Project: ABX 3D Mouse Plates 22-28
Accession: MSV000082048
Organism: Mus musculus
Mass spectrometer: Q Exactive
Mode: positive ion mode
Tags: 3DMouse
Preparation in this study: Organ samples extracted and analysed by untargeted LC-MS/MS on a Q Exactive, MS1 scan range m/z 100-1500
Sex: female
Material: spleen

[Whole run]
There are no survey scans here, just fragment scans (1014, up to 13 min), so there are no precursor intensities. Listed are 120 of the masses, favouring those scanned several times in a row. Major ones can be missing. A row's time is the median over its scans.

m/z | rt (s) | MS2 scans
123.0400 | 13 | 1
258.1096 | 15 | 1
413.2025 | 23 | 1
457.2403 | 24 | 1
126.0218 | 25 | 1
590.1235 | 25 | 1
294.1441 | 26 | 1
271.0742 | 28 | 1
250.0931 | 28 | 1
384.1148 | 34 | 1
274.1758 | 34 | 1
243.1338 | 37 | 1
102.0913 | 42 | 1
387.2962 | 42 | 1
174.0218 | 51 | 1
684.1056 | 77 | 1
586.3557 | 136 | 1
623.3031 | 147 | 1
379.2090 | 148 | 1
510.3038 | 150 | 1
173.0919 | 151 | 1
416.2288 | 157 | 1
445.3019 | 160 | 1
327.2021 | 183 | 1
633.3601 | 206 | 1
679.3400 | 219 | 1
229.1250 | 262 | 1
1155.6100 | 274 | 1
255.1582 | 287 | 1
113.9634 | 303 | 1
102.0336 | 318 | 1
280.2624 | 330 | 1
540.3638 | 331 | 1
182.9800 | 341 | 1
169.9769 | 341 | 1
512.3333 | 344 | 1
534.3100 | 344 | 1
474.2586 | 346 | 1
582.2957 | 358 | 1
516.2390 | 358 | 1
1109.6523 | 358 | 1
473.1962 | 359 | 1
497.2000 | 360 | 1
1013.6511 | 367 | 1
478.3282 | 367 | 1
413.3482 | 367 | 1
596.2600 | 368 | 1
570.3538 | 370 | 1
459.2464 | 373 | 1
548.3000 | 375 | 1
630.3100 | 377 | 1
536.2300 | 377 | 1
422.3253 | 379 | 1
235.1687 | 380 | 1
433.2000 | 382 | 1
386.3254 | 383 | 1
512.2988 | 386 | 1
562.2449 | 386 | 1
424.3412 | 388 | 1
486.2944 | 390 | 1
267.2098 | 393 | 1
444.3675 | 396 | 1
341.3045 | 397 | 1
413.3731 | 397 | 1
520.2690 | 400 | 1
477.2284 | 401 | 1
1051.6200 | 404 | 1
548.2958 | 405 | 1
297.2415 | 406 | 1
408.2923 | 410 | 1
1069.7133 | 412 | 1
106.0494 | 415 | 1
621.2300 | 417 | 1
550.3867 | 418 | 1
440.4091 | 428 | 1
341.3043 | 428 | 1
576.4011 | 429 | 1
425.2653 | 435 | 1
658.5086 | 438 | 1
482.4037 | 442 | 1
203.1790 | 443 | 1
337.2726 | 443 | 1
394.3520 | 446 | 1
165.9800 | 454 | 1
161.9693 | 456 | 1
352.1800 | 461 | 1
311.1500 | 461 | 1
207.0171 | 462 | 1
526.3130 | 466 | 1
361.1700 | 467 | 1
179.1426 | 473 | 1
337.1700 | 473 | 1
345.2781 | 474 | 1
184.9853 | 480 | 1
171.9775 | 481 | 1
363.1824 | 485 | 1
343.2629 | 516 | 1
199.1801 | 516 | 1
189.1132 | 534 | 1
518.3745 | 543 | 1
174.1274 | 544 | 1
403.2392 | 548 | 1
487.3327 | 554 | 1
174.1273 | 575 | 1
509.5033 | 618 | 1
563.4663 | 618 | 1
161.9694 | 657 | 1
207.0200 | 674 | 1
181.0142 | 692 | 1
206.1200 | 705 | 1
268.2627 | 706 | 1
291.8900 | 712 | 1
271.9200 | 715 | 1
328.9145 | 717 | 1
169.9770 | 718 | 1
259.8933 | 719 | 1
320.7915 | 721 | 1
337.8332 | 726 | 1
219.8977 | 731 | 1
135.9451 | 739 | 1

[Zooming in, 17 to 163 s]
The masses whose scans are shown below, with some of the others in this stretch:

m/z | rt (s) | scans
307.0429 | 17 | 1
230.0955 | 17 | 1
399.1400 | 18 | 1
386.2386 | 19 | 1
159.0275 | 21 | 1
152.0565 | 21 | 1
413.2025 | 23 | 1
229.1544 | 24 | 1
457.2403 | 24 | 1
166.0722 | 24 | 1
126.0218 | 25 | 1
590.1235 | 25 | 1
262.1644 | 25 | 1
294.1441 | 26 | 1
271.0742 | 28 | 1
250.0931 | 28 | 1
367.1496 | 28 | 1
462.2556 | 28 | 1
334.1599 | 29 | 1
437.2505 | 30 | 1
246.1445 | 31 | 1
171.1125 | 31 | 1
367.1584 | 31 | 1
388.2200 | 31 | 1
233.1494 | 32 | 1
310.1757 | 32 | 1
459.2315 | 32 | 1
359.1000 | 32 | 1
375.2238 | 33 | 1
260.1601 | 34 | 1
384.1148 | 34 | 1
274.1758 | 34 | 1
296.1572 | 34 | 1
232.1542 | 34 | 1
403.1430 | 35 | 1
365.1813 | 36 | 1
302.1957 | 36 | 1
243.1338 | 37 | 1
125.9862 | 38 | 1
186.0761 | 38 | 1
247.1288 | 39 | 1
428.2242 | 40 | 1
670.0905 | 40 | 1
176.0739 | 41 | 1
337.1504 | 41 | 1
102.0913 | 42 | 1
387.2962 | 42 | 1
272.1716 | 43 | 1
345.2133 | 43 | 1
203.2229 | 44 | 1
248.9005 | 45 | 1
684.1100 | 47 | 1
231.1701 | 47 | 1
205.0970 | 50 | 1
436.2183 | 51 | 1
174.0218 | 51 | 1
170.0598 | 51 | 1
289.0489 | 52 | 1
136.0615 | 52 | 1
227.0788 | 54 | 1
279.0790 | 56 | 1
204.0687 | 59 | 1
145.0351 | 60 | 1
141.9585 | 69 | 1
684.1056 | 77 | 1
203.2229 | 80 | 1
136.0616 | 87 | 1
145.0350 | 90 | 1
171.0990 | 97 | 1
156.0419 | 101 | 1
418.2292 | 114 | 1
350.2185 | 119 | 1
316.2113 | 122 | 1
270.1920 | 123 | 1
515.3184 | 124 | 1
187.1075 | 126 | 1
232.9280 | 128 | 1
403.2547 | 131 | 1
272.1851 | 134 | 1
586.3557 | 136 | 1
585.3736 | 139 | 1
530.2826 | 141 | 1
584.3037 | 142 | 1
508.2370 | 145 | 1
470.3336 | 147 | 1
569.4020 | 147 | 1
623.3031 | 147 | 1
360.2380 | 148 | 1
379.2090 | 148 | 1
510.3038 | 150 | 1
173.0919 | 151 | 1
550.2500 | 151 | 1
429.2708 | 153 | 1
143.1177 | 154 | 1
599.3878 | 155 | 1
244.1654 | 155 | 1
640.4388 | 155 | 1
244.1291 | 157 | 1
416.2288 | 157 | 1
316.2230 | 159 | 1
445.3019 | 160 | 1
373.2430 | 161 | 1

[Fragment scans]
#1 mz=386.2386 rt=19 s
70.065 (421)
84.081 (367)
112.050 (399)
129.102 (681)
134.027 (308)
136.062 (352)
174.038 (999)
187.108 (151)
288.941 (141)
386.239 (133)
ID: Ion formula probably C17H32N5O5+. (p = 0.54).
Fragment ions:
  70.065: C4H8N+
  84.081: C5H10N+
  112.050: C4H6N3O+
  129.102: C6H13N2O+
  136.062: C5H6N5+
  187.108: C8H15N2O3+
  386.239: C17H32N5O5+ precursor

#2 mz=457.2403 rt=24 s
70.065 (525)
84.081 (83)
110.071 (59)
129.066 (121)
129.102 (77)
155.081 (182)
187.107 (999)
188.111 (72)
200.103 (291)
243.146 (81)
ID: Small ions: 155.081 C7H11N2O2+, 129.102 C6H13N2O+, 129.066 C5H9N2O2+, 110.071 C5H8N3+, 84.081 C5H10N+, 70.065 C4H8N+. Commonly read as 70.065 (proline immonium), though other structures fit.

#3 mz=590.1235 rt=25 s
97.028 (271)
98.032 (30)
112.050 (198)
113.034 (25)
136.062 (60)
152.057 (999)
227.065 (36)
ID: Ion formula probably C19H25N7O13P+. (p = 0.77). Class: Purine nucleotides.
Fragment ions:
  97.028: C5H5O2+
  112.050: C4H6N3O+
  136.062: C5H6N5+
  152.057: C5H6N5O+

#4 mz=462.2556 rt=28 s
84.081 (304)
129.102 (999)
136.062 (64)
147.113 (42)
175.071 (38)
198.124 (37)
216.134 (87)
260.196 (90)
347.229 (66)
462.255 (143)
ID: C19H36N5O8+; most likely C19H35N5O8 as [M+H]+. No structure assigned. (p = 0.97). Class: Polypeptides.
Fragment ions:
  84.081: C5H10N+
  129.102: C6H13N2O+
  136.062: C5H6N5+
  147.113: C6H15N2O2+
  216.134: C9H18N3O3+
  260.196: C12H26N3O3+
  347.229: C15H31N4O5+
  462.255: C19H36N5O8+ precursor
Ranked candidates for C19H35N5O8 [M+H]+:
  CC(C)CC(NC(=O)C(CCCCN)NC(=O)C(CO)NC(=O)C(N)CC(=O)O)C(=O)O (in silico) 0.14
  CCC(C)C(NC(=O)C(CCCCN)NC(=O)C(CO)NC(=O)C(N)CC(=O)O)C(=O)O (in silico) 0.07
  something else 0.79

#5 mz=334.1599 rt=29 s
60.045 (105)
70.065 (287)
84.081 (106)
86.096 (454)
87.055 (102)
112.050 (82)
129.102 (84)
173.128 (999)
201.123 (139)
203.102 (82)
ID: C13H24N3O7+; most likely C13H23N3O7 as [M+H]+. No structure assigned. (p = 0.98).
Fragment ions:
  60.045: C2H6NO+
  70.065: C4H8N+
  84.081: C5H10N+
  86.096: C5H12N+
  87.055: C3H7N2O+
  112.050: C4H6N3O+
  129.102: C6H13N2O+
  173.128: C8H17N2O2+
  201.123: C9H17N2O3+
  203.102: C8H15N2O4+

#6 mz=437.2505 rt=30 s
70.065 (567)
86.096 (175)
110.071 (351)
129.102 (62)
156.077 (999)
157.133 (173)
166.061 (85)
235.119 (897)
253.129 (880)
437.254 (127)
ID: C20H33N6O5+; most likely C20H32N6O5 as [M+H]+. No structure assigned. (p = 0.99). Class: Polypeptides.
Fragment ions:
  70.065: C4H8N+
  86.096: C5H12N+
  110.071: C5H8N3+
  129.102: C6H13N2O+
  156.077: C6H10N3O2+
  157.133: C8H17N2O+
  166.061: C7H8N3O2+
  235.119: C11H15N4O2+
  253.129: C11H17N4O3+
  437.254: C20H33N6O5+ precursor
Ranked candidates for C20H32N6O5 [M+H]+:
  CCC(C)C(NC(=O)C(C)N)C(=O)N1CCCC1C(=O)NC(Cc1cnc[nH]1)C(=O)O (in silico) 0.08
  CC(C)CC(NC(=O)C(C)N)C(=O)N1CCCC1C(=O)NC(Cc1cnc[nH]1)C(=O)O (in silico) 0.07
  something else 0.85

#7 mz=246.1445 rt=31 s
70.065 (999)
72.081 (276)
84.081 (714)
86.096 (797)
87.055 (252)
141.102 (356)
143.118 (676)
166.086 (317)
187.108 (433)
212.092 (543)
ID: C10H20N3O4+; most likely C10H19N3O4 as [M+H]+. No structure assigned. (p = 0.92). Class: Carboxylic acids and derivatives.
Fragment ions:
  70.065: C4H8N+
  72.081: C4H10N+
  84.081: C5H10N+
  86.096: C5H12N+
  87.055: C3H7N2O+
  141.102: C7H13N2O+
  143.118: C7H15N2O+
  166.086: C9H12NO2+
  187.108: C8H15N2O3+ loss of C2H5NO

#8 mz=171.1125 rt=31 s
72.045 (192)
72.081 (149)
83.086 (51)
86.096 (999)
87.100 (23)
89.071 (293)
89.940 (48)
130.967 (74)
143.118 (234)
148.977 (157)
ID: C8H15N2O2+; most likely C8H14N2O2 as [M+H]+. No structure assigned. (p = 0.72).
Fragment ions:
  72.045: C3H6NO+ loss of C5H9NO
  72.081: C4H10N+ loss of C4H5NO2
  83.086: C6H11+ loss of C2H4N2O2
  86.096: C5H12N+ loss of C3H3NO2
  89.071: C3H9N2O+ loss of C5H6O
  143.118: C7H15N2O+ loss of CO
Ranked candidates for C8H14N2O2 [M+H]+:
  2-methyl-5-propan-2-yl-2,5-dihydropyrazine-3,6-diol, CC1N=C(O)C(C(C)C)N=C1O 0.13
  3-(2-methylpropyl)piperazine-2,5-dione, CC(C)CC1NC(=O)CNC1=O 0.04
  something else 0.83

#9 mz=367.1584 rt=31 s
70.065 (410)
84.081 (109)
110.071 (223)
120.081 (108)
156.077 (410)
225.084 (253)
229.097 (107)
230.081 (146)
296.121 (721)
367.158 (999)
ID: Small ions: 120.081 C8H10N+, 110.071 C5H8N3+, 84.081 C5H10N+, 70.065 C4H8N+. Commonly read as 120.081 (phenylalanine immonium), 110.071 (histidine immonium), 84.081 (lysine or pipecolate immonium), though other structures fit.

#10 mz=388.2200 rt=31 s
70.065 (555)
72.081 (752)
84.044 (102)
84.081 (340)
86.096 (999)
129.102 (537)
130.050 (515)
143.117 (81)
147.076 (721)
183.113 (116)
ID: Composition C16H30N5O6+; not identified further. (p = 0.91).
Fragment ions:
  70.065: C4H8N+
  72.081: C4H10N+
  84.044: C4H6NO+
  84.081: C5H10N+
  86.096: C5H12N+
  129.102: C6H13N2O+
  130.050: C5H8NO3+
  143.117: C7H15N2O+
  147.076: C5H11N2O3+
  183.113: C9H15N2O2+

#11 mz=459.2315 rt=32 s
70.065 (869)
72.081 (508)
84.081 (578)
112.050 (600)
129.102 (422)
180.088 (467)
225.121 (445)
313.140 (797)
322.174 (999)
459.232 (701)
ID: Comes out with scan 6, and the two masses fit one molecule, C20H32N6O5, as [M+H]+ there and [M+Na]+ here. That would make the ion C20H32N6NaO5+.
Fragment ions:
  70.065: C4H8N+
  72.081: C4H10N+
  84.081: C5H10N+
  112.050: C4H6N3O+
  129.102: C6H13N2O+
  180.088: C7H10N5O+
  225.121: C9H18N2NaO3+
  322.174: C14H25N3NaO4+
  459.232: C20H32N6NaO5+ precursor

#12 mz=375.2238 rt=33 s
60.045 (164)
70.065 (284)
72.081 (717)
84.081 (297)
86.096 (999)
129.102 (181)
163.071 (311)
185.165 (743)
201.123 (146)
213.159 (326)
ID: C16H31N4O6+; most likely C16H30N4O6 as [M+H]+. No structure assigned. (p = 0.98). Class: Polypeptides.
Fragment ions:
  60.045: C2H6NO+
  70.065: C4H8N+
  72.081: C4H10N+
  84.081: C5H10N+
  86.096: C5H12N+
  129.102: C6H13N2O+
  163.071: C5H11N2O4+
  185.165: C10H21N2O+
  201.123: C9H17N2O3+
  213.159: C11H21N2O2+

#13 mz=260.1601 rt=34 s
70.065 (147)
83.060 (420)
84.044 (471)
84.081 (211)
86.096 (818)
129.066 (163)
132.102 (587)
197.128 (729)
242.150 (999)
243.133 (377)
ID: C11H22N3O4+; most likely C11H21N3O4 as [M+H]+. No structure assigned. (p = 0.97). Class: Carboxylic acids and derivatives.
Fragment ions:
  70.065: C4H8N+
  83.060: C4H7N2+
  84.044: C4H6NO+
  84.081: C5H10N+
  86.096: C5H12N+
  129.066: C5H9N2O2+
  132.102: C6H14NO2+
  197.128: C10H17N2O2+ loss of CH5NO2
  242.150: C11H20N3O3+ loss of H2O
  243.133: C11H19N2O4+ loss of NH3
Ranked candidates for C11H21N3O4 [M+H]+:
  Gln-Ile, CCC(C)C(NC(=O)C(N)CCC(N)=O)C(=O)O 0.10
  Gln-Leu, CC(C)CC(NC(=O)C(N)CCC(N)=O)C(=O)O 0.06
  something else 0.84

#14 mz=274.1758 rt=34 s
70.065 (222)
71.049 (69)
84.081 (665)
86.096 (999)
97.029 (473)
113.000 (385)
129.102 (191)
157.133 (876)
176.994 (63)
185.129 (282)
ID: C12H24N3O4+; most likely C12H23N3O4 as [M+H]+. No structure assigned. (p = 0.93).
Fragment ions:
  70.065: C4H8N+
  71.049: C4H7O+
  84.081: C5H10N+
  86.096: C5H12N+
  97.029: C5H5O2+
  129.102: C6H13N2O+
  157.133: C8H17N2O+
  185.129: C9H17N2O2+ loss of C3H7NO2
Ranked candidates for C12H23N3O4 [M+H]+:
  Ala-Leu-Ala, CC(C)CC(NC(=O)C(C)N)C(=O)NC(C)C(=O)O 0.17
  Ala-Ile-Ala, CCC(C)C(NC(=O)C(C)N)C(=O)NC(C)C(=O)O 0.10
  Ala-Ala-Ile, CCC(C)C(NC(=O)C(C)NC(=O)C(C)N)C(=O)O 0.07
  Leu-Ala-Ala, CC(C)CC(N)C(=O)NC(C)C(=O)NC(C)C(=O)O 0.04
  something else 0.62

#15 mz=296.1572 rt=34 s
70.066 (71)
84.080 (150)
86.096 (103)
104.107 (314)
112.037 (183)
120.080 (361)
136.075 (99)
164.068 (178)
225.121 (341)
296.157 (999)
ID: Comes out with scan 14, and together they fit one molecule, C12H23N3O4, as [M+H]+ there and [M+Na]+ here. That would make the ion C12H23N3NaO4+.
Fragment ions:
  70.066: C4H8N+
  84.080: C5H10N+
  86.096: C5H12N+
  104.107: C5H14NO+
  112.037: C3H7NNaO2+
  120.080: C8H10N+
  136.075: C8H10NO+
  164.068: C7H11NNaO2+
  225.121: C9H18N2NaO3+ loss of C3H5NO
  296.157: C12H23N3NaO4+ precursor

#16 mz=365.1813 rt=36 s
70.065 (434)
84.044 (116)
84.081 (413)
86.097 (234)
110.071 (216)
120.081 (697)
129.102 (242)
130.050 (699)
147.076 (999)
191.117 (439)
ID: [M+H]+ of C17H24N4O5; probably Ala-Phe-Gln, CC(N)C(=O)NC(Cc1ccccc1)C(=O)NC(CCC(N)=O)C(=O)O or a near isomer. (p = 0.72).
Fragment ions:
  70.065: C4H8N+
  84.044: C4H6NO+
  84.081: C5H10N+
  86.097: C5H12N+
  110.071: C5H8N3+
  120.081: C8H10N+
  129.102: C6H13N2O+
  130.050: C5H8NO3+
  147.076: C5H11N2O3+
  191.117: C11H15N2O+

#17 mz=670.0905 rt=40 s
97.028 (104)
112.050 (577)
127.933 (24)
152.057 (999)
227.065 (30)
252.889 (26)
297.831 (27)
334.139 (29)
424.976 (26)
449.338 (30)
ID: C19H26N7O16P2+; most likely C19H25N7O16P2 as [M+H]+. No structure assigned. (p = 0.72).
Fragment ions:
  97.028: C5H5O2+
  112.050: C4H6N3O+
  152.057: C5H6N5O+
Ranked candidates for C19H25N7O16P2 [M+H]+:
  Nc1nc2c(ncn2C2OC(CO)C(OP(=O)(O)OCC3OC(n4ccc(=O)[nH]c4=O)C(O)C3OP(=O)(O)O)C2O)c(=O)[nH]1 0.39
  Nc1nc2c(ncn2C2OC(COP(=O)(O)O)C(O)C2OP(=O)(O)OCC2OC(n3ccc(=O)[nH]c3=O)C(O)C2O)c(=O)[nH]1 0.07
  Nc1nc2c(ncn2C2OC(COP(=O)(O)OC3C(CO)OC(n4ccc(=O)[nH]c4=O)C3O)C(OP(=O)(O)O)C2O)c(=O)[nH]1 0.05
  Nc1nc2c(ncn2C2OC(COP(=O)(O)O)C(OP(=O)(O)OCC3OC(n4ccc(=O)[nH]c4=O)C(O)C3O)C2O)c(=O)[nH]1 0.04
  Nc1nc2c(ncn2C2OC(COP(=O)(O)OP(=O)(O)OCC3OC(n4ccc(=O)[nH]c4=O)C(O)C3O)C(O)C2O)c(=O)[nH]1 0.04
  something else 0.41

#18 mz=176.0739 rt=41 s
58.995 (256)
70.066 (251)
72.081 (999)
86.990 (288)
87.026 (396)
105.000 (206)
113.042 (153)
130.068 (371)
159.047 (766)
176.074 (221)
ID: C7H14NO2S+; most likely C7H13NO2S as [M+H]+. No structure assigned. (p = 0.97). Class: Carboxylic acids and derivatives.
Fragment ions:
  58.995: C2H3S+
  70.066: C4H8N+
  72.081: C4H10N+
  86.990: C3H3OS+ loss of C4H11NO
  87.026: C4H7S+ loss of C3H7NO2
  105.000: C3H5O2S+ loss of C4H9N
  113.042: C6H9S+ loss of CH5NO2
  130.068: C6H12NS+ loss of CH2O2
  159.047: C7H11O2S+ loss of NH3
  176.074: C7H14NO2S+ precursor
Ranked candidates for C7H13NO2S [M+H]+:
  2-propyl-1,3-thiazolidine-4-carboxylic acid, CCCC1NC(C(=O)O)CS1 0.42
  2-propan-2-yl-1,3-thiazolidine-4-carboxylic acid, CC(C)C1NC(C(=O)O)CS1 0.15
  something else 0.43

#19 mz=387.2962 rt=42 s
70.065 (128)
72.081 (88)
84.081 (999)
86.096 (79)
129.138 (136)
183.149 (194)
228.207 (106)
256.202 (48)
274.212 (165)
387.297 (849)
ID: C19H39N4O4+; most likely C19H38N4O4 as [M+H]+. No structure assigned. (p = 0.95). Class: Carboxylic acids and derivatives.
Fragment ions:
  70.065: C4H8N+
  72.081: C4H10N+
  84.081: C5H10N+
  86.096: C5H12N+
  129.138: C7H17N2+
  183.149: C10H19N2O+
  228.207: C12H26N3O+
  256.202: C13H26N3O2+
  274.212: C13H28N3O3+
  387.297: C19H39N4O4+ precursor

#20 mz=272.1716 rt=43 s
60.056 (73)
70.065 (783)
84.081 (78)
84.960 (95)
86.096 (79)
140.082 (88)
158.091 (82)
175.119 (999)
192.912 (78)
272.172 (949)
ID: Level 3: related to the [M+H]+ ion of 2-(2-amino-5-carbamimidamidopentanamido)-3-methylpentanoic acid, CCC(C)C(NC(=O)C(N)CCCN=C(N)N)C(=O)O, with -CH4 (-16.0313 Da). 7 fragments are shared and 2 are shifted. So [M+H]+ of C11H21N5O3. Treat the relationship as a lead only.
Fragment ions:
  70.065: C4H8N+
  84.081: C5H10N+
  86.096: C5H12N+
  140.082: C6H10N3O+
  158.091: C6H12N3O2+
  175.119: C6H15N4O2+ loss of C5H7NO
  272.172: C11H22N5O3+ precursor

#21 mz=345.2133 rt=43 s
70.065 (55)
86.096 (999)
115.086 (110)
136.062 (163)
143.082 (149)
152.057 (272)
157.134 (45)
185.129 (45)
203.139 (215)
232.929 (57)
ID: C15H29N4O5+; most likely C15H28N4O5 as [M+H]+. No structure assigned. (p = 0.96). Class: Polypeptides.
Fragment ions:
  70.065: C4H8N+
  86.096: C5H12N+
  115.086: C5H11N2O+
  143.082: C6H11N2O2+
  157.134: C8H17N2O+
  185.129: C9H17N2O2+
  203.139: C9H19N2O3+
Ranked candidates for C15H28N4O5 [M+H]+:
  CC(C)CC(NC(=O)C(C)NC(=O)C(C)N)C(=O)NC(C)C(=O)O (in silico) 0.13
  CCC(C)C(NC(=O)C(C)NC(=O)C(C)N)C(=O)NC(C)C(=O)O (in silico) 0.07
  something else 0.80

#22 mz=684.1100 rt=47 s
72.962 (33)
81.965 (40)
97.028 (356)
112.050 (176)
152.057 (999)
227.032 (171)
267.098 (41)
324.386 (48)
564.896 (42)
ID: Small ions: 112.050 C4H6N3O+, 97.028 C5H5O2+.

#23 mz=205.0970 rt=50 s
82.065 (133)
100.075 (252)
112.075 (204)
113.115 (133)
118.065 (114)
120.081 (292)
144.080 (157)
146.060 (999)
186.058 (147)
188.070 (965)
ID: C11H13N2O2+; most likely C11H12N2O2 as [M+H]+. No structure assigned. (p = 0.82).
Fragment ions:
  82.065: C5H8N+
  100.075: C5H10NO+
  112.075: C6H10NO+ loss of C5H3NO
  118.065: C8H8N+ loss of C3H5NO2
  120.081: C8H10N+ loss of C3H3NO2
  144.080: C10H10N+ loss of CH3NO2
  146.060: C9H8NO+ loss of C2H5NO
  188.070: C11H10NO2+ loss of NH3
Ranked candidates for C11H12N2O2 [M+H]+:
  2-(1H-indol-3-ylmethylamino)acetic acid, O=C(O)CNCc1c[nH]c2ccccc12 0.21
  Tryptophan, NC(Cc1c[nH]c2ccccc12)C(=O)O 0.14
  something else 0.65

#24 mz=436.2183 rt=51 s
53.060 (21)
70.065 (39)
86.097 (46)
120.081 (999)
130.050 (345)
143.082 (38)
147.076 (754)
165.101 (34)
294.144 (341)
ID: C20H30N5O6+; most likely C20H29N5O6 as [M+H]+. No structure assigned. (p = 0.97). Class: Polypeptides.
Fragment ions:
  86.097: C5H12N+
  120.081: C8H10N+
  130.050: C5H8NO3+
  147.076: C5H11N2O3+
  294.144: C14H20N3O4+
Ranked candidates for C20H29N5O6 [M+H]+:
  CC(N)C(=O)NC(C)C(=O)NC(Cc1ccccc1)C(=O)NC(CCC(N)=O)C(=O)O (in silico) 0.20
  something else 0.80

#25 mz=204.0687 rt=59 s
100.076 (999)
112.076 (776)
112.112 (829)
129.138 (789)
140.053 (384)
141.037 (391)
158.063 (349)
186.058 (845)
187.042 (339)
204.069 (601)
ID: Ion formula probably C8H14NO3S+. (p = 0.60).
Fragment ions:
  100.076: C5H10NO+
  112.076: C6H10NO+ loss of C2H4O2S
  112.112: C7H14N+ loss of CO3S
  140.053: C7H10NS+ loss of CH2O2 + H2O
  141.037: C7H9OS+ loss of CH5NO2
  158.063: C7H12NOS+ loss of CH2O2
  186.058: C8H12NO2S+ loss of H2O
  187.042: C8H11O3S+ loss of NH3
  204.069: C8H14NO3S+ precursor

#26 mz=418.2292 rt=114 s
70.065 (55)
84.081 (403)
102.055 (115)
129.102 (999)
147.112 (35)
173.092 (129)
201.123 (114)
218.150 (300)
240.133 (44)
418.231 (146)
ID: C17H32N5O7+; most likely C17H31N5O7 as [M+H]+. No structure assigned. (p = 0.98). Class: Polypeptides.
Fragment ions:
  70.065: C4H8N+
  84.081: C5H10N+
  102.055: C4H8NO2+
  129.102: C6H13N2O+
  173.092: C7H13N2O3+
  201.123: C9H17N2O3+
  218.150: C9H20N3O3+
  240.133: C11H18N3O3+
  418.231: C17H32N5O7+ precursor

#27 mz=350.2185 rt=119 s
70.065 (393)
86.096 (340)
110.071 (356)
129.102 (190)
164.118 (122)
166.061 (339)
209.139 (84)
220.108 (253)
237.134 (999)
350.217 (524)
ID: Ion formula probably C17H28N5O3+. (p = 0.74).
Fragment ions:
  70.065: C4H8N+
  86.096: C5H12N+
  110.071: C5H8N3+
  129.102: C6H13N2O+
  164.118: C9H14N3+
  166.061: C7H8N3O2+
  209.139: C10H17N4O+
  220.108: C11H14N3O2+
  237.134: C11H17N4O2+
  350.217: C17H28N5O3+ precursor

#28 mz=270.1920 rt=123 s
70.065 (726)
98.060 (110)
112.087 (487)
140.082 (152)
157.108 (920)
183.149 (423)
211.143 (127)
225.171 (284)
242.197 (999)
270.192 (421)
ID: Composition C12H24N5O2+; not identified further. (p = 0.99). Class: Carboxylic acids and derivatives.
Fragment ions:
  70.065: C4H8N+
  98.060: C5H8NO+
  112.087: C5H10N3+
  140.082: C6H10N3O+
  157.108: C6H13N4O+
  183.149: C10H19N2O+ loss of C2H5N3O
  211.143: C11H19N2O2+ loss of CH5N3
  225.171: C11H21N4O+ loss of CH3NO
  242.197: C11H24N5O+ loss of CO
  270.192: C12H24N5O2+ precursor

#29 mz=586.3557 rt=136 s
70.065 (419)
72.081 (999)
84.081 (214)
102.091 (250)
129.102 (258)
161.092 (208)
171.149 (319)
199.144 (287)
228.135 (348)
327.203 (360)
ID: Ion formula probably C26H48N7O8+. (p = 0.71).
Fragment ions:
  70.065: C4H8N+
  72.081: C4H10N+
  84.081: C5H10N+
  102.091: C5H12NO+
  129.102: C6H13N2O+
  161.092: C6H13N2O3+
  171.149: C9H19N2O+
  199.144: C10H19N2O2+
  228.135: C10H18N3O3+

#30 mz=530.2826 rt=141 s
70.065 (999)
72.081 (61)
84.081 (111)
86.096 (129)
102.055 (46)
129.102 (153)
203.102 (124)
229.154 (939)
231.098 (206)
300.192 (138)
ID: C23H40N5O9+; most likely C23H39N5O9 as [M+H]+. No structure assigned. (p = 0.98). Class: Polypeptides.
Fragment ions:
  70.065: C4H8N+
  72.081: C4H10N+
  84.081: C5H10N+
  86.096: C5H12N+
  102.055: C4H8NO2+
  129.102: C6H13N2O+
  203.102: C8H15N2O4+
  229.154: C11H21N2O3+
  231.098: C9H15N2O5+
  300.192: C14H26N3O4+

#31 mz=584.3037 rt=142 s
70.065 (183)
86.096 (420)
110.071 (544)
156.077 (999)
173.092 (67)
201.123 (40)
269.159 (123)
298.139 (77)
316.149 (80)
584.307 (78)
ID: Composition C25H42N7O9+; not identified further. (p = 1.00). Class: Polypeptides.
Fragment ions:
  70.065: C4H8N+
  86.096: C5H12N+
  110.071: C5H8N3+
  156.077: C6H10N3O2+
  173.092: C7H13N2O3+
  201.123: C9H17N2O3+
  269.159: C11H25O7+
  298.139: C13H20N3O5+
  584.307: C25H42N7O9+ precursor

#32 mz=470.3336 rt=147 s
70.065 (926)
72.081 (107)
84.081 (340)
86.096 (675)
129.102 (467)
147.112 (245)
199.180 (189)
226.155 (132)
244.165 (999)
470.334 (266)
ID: C23H44N5O5+; most likely C23H43N5O5 as [M+H]+. No structure assigned. (p = 0.99). Class: Polypeptides.
Fragment ions:
  70.065: C4H8N+
  72.081: C4H10N+
  84.081: C5H10N+
  86.096: C5H12N+
  129.102: C6H13N2O+
  147.112: C6H15N2O2+
  199.180: C11H23N2O+
  226.155: C11H20N3O2+
  244.165: C11H22N3O3+
  470.334: C23H44N5O5+ precursor

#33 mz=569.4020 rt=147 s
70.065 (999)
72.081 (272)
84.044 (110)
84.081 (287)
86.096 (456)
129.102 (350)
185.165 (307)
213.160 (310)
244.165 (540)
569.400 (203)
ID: Composition C28H53N6O6+; not identified further. (p = 0.99).
Fragment ions:
  70.065: C4H8N+
  72.081: C4H10N+
  84.044: C4H6NO+
  84.081: C5H10N+
  86.096: C5H12N+
  129.102: C6H13N2O+
  185.165: C10H21N2O+
  213.160: C11H21N2O2+
  244.165: C11H22N3O3+
  569.400: C28H53N6O6+ precursor

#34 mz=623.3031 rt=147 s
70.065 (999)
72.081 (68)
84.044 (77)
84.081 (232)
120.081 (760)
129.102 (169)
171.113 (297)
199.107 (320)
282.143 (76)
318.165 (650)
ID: C28H43N6O10+; most likely C28H42N6O10 as [M+H]+. No structure assigned. (p = 0.97). Class: Polypeptides.
Fragment ions:
  70.065: C4H8N+
  72.081: C4H10N+
  84.044: C4H6NO+
  84.081: C5H10N+
  120.081: C8H10N+
  129.102: C6H13N2O+
  171.113: C8H15N2O2+
  199.107: C9H15N2O3+
  318.165: C13H24N3O6+

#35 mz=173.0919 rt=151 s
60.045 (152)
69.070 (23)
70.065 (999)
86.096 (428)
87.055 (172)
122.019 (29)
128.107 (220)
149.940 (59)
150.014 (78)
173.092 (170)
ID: Composition C7H13N2O3+; not identified further. (p = 1.00). Class: Carboxylic acids and derivatives.
Fragment ions:
  60.045: C2H6NO+
  70.065: C4H8N+
  86.096: C5H12N+ loss of C2HNO3
  87.055: C3H7N2O+ loss of C4H6O2
  173.092: C7H13N2O3+ precursor

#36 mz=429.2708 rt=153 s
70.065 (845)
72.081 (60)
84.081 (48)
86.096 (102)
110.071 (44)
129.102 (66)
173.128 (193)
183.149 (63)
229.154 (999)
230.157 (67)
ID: C20H37N4O6+; most likely C20H36N4O6 as [M+H]+. No structure assigned. (p = 0.99).
Fragment ions:
  70.065: C4H8N+
  72.081: C4H10N+
  84.081: C5H10N+
  86.096: C5H12N+
  110.071: C5H8N3+
  129.102: C6H13N2O+
  173.128: C8H17N2O2+
  183.149: C10H19N2O+
  229.154: C11H21N2O3+
Ranked candidates for C20H36N4O6 [M+H]+:
  CCC(C)C(NC(=O)C1CCCN1C(=O)C(NC(=O)C(N)C(C)O)C(C)C)C(=O)O (in silico) 0.09
  CC(C)CC(NC(=O)C1CCCN1C(=O)C(NC(=O)C(N)C(C)O)C(C)C)C(=O)O (in silico) 0.03
  something else 0.88

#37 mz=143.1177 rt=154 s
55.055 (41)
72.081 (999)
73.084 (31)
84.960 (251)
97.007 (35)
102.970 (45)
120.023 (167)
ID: Composition C7H15N2O+; not identified further. Possibly formed in the source. (p = 0.93).
Fragment ions:
  55.055: C4H7+ loss of C3H8N2O
  72.081: C4H10N+ loss of C3H5NO

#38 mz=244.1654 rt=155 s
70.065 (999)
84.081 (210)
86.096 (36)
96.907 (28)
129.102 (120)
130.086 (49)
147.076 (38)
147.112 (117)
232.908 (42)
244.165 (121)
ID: C11H22N3O3+; most likely C11H21N3O3 as [M+H]+. No structure assigned. (p = 0.99).
Fragment ions:
  70.065: C4H8N+
  84.081: C5H10N+
  129.102: C6H13N2O+
  130.086: C6H12NO2+
  147.112: C6H15N2O2+ loss of C5H7NO
  244.165: C11H22N3O3+ precursor
Ranked candidates for C11H21N3O3 [M+H]+:
  Lysylproline, NCCCCC(N)C(=O)N1CCCC1C(=O)O 0.08
  prolyllysine, NCCCCC(NC(=O)C1CCCN1)C(=O)O 0.08
  something else 0.84

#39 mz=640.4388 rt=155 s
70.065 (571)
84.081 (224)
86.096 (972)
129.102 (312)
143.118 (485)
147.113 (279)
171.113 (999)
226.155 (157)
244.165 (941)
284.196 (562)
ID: C31H58N7O7+; most likely C31H57N7O7 as [M+H]+. No structure assigned. (p = 0.99).
Fragment ions:
  70.065: C4H8N+
  84.081: C5H10N+
  86.096: C5H12N+
  129.102: C6H13N2O+
  143.118: C7H15N2O+
  147.113: C6H15N2O2+
  171.113: C8H15N2O2+
  226.155: C11H20N3O2+
  244.165: C11H22N3O3+
  284.196: C14H26N3O3+

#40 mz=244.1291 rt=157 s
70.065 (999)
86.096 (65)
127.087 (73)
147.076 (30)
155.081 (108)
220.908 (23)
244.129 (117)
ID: C10H18N3O4+; most likely C10H17N3O4 as [M+H]+. No structure assigned. (p = 0.99). Class: Carboxylic acids and derivatives.
Fragment ions:
  70.065: C4H8N+
  86.096: C5H12N+
  127.087: C6H11N2O+
  155.081: C7H11N2O2+ loss of C3H7NO2
  244.129: C10H18N3O4+ precursor
Ranked candidates for C10H17N3O4 [M+H]+:
  Pro-Gly-Ala, CC(NC(=O)CNC(=O)C1CCCN1)C(=O)O 0.46
  something else 0.54

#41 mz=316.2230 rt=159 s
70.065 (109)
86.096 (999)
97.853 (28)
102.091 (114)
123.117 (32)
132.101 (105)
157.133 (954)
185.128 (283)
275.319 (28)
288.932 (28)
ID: C15H30N3O4+; most likely C15H29N3O4 as [M+H]+. No structure assigned. (p = 0.98).
Fragment ions:
  70.065: C4H8N+
  86.096: C5H12N+
  102.091: C5H12NO+
  132.101: C6H14NO2+
  157.133: C8H17N2O+
  185.128: C9H17N2O2+
Ranked candidates for C15H29N3O4 [M+H]+:
  Ala-Ile-Ile, CCC(C)C(NC(=O)C(NC(=O)C(C)N)C(C)CC)C(=O)O 0.08
  Ala-Ile-Leu, CCC(C)C(NC(=O)C(C)N)C(=O)NC(CC(C)C)C(=O)O 0.06
  Ala-Leu-Ile, CCC(C)C(NC(=O)C(CC(C)C)NC(=O)C(C)N)C(=O)O 0.05
  Ala-Leu-Leu, CC(C)CC(NC(=O)C(CC(C)C)NC(=O)C(C)N)C(=O)O 0.03
  something else 0.78

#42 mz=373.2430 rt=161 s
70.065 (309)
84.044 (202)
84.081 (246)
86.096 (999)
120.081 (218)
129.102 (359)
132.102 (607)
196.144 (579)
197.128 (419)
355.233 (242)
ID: C17H33N4O5+; most likely C17H32N4O5 as [M+H]+. No structure assigned. (p = 0.97).
Fragment ions:
  70.065: C4H8N+
  84.044: C4H6NO+
  84.081: C5H10N+
  86.096: C5H12N+
  120.081: C8H10N+
  129.102: C6H13N2O+
  132.102: C6H14NO2+
  196.144: C10H18N3O+
  197.128: C10H17N2O2+
  355.233: C17H31N4O4+ loss of H2O
Ranked candidates for C17H32N4O5 [M+H]+:
  Gln-Ile-Leu, CCC(C)C(NC(=O)C(N)CCC(N)=O)C(=O)NC(CC(C)C)C(=O)O 0.08
  Gln-Leu-Ile, CCC(C)C(NC(=O)C(CC(C)C)NC(=O)C(N)CCC(N)=O)C(=O)O 0.05
  Gln-Leu-Leu, CC(C)CC(NC(=O)C(CC(C)C)NC(=O)C(N)CCC(N)=O)C(=O)O 0.05
  something else 0.82

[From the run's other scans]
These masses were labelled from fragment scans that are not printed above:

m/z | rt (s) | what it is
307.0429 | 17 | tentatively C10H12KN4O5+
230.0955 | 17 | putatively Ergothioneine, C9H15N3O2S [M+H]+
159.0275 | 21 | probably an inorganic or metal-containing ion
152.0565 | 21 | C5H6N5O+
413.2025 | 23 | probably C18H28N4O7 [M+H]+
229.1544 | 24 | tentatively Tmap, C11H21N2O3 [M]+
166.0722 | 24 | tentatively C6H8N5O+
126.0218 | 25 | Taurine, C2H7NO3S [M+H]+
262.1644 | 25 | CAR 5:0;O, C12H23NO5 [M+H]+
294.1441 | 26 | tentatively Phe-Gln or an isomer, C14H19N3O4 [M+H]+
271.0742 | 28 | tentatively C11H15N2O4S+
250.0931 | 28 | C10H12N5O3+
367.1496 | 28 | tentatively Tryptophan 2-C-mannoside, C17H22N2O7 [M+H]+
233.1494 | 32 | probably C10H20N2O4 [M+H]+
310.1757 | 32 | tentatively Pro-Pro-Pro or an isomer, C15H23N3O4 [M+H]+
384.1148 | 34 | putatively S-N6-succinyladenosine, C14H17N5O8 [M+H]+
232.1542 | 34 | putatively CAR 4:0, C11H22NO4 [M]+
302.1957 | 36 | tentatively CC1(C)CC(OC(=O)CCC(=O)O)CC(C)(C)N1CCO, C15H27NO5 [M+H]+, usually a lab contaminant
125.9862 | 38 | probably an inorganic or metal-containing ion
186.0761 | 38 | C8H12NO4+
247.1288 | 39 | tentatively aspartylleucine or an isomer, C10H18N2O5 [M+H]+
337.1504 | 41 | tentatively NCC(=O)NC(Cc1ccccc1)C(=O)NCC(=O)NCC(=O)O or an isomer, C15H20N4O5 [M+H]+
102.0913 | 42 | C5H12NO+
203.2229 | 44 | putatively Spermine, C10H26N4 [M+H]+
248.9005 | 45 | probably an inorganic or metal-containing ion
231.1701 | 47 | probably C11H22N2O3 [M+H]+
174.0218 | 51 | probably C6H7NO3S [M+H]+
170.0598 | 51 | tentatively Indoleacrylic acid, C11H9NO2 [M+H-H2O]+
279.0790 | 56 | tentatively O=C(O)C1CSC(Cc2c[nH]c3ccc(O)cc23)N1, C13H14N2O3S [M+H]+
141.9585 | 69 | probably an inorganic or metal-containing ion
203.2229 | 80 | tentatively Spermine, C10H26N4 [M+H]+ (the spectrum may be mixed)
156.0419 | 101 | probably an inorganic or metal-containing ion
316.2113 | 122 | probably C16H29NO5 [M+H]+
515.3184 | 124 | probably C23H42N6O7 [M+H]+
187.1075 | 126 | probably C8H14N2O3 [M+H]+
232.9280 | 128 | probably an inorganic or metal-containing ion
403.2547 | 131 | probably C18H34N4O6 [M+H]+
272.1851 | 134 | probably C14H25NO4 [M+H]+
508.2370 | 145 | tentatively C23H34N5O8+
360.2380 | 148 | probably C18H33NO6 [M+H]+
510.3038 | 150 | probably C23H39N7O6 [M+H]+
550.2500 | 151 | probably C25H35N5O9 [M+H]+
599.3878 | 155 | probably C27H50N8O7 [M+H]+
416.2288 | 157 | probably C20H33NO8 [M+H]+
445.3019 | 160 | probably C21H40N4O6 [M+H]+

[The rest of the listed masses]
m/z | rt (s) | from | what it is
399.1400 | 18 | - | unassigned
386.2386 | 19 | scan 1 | tentatively C17H32N5O5+
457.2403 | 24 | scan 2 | unassigned
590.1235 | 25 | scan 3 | tentatively C19H25N7O13P+
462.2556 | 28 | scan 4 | probably C19H35N5O8 [M+H]+
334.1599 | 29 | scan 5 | probably C13H23N3O7 [M+H]+
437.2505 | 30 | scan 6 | probably C20H32N6O5 [M+H]+
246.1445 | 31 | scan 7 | probably C10H19N3O4 [M+H]+
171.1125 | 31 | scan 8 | probably C8H14N2O2 [M+H]+
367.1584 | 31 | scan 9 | unassigned
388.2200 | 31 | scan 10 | C16H30N5O6+
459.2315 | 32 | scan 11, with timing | probably [M+Na]+ of the molecule that gives 437.2505 (C20H32N6O5)
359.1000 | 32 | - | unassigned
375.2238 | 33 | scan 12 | probably C16H30N4O6 [M+H]+
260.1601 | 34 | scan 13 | probably C11H21N3O4 [M+H]+
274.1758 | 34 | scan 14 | probably C12H23N3O4 [M+H]+
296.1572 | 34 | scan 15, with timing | probably [M+Na]+ of the molecule that gives 274.1758 (C12H23N3O4)
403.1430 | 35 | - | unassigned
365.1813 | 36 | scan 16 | likely Ala-Phe-Gln or an isomer, C17H24N4O5 [M+H]+
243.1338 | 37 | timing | probably [M+H-NH3]+ of the molecule that gives 260.1601 (C11H21N3O4)
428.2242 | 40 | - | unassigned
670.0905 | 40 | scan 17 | probably C19H25N7O16P2 [M+H]+
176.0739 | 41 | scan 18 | probably C7H13NO2S [M+H]+
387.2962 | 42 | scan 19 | probably C19H38N4O4 [M+H]+
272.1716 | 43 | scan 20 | probably C11H21N5O3 [M+H]+
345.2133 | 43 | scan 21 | probably C15H28N4O5 [M+H]+
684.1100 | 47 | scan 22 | unassigned
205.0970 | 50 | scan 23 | probably C11H12N2O2 [M+H]+
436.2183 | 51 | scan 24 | probably C20H29N5O6 [M+H]+
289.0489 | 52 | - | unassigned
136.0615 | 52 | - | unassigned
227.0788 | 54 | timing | probably [M+Na]+ of the molecule that gives 205.0970 (C11H12N2O2)
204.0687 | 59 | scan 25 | tentatively C8H14NO3S+
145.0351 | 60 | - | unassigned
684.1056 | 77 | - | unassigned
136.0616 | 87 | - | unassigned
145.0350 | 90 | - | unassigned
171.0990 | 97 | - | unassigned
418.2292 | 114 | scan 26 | probably C17H31N5O7 [M+H]+
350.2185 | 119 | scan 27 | tentatively C17H28N5O3+
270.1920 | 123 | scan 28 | C12H24N5O2+
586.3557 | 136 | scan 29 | tentatively C26H48N7O8+
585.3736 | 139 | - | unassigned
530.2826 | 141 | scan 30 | probably C23H39N5O9 [M+H]+
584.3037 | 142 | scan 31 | C25H42N7O9+
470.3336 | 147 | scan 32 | probably C23H43N5O5 [M+H]+
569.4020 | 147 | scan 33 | C28H53N6O6+
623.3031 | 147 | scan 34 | probably C28H42N6O10 [M+H]+
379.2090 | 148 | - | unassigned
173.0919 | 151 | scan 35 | C7H13N2O3+
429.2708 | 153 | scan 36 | probably C20H36N4O6 [M+H]+
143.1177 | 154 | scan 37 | probably C7H15N2O+
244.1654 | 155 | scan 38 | probably C11H21N3O3 [M+H]+
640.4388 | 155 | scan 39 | probably C31H57N7O7 [M+H]+
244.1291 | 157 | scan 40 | probably C10H17N3O4 [M+H]+
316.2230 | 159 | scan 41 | probably C15H29N3O4 [M+H]+
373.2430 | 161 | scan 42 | probably C17H32N4O5 [M+H]+

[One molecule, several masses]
- At 30 s, 2 masses probably come from one molecule, C20H32N6O5: 437.2505 [M+H]+ and 459.2315 [M+Na]+.
- At 34 s, 2 masses probably come from one molecule, C11H21N3O4: 260.1601 [M+H]+ and 243.1338 [M+H-NH3]+.
- At 34 s, 2 masses probably come from one molecule, C12H23N3O4: 274.1758 [M+H]+ and 296.1572 [M+Na]+.
- At 50 s, 2 masses probably come from one molecule, C11H12N2O2: 205.0970 [M+H]+ and 227.0788 [M+Na]+.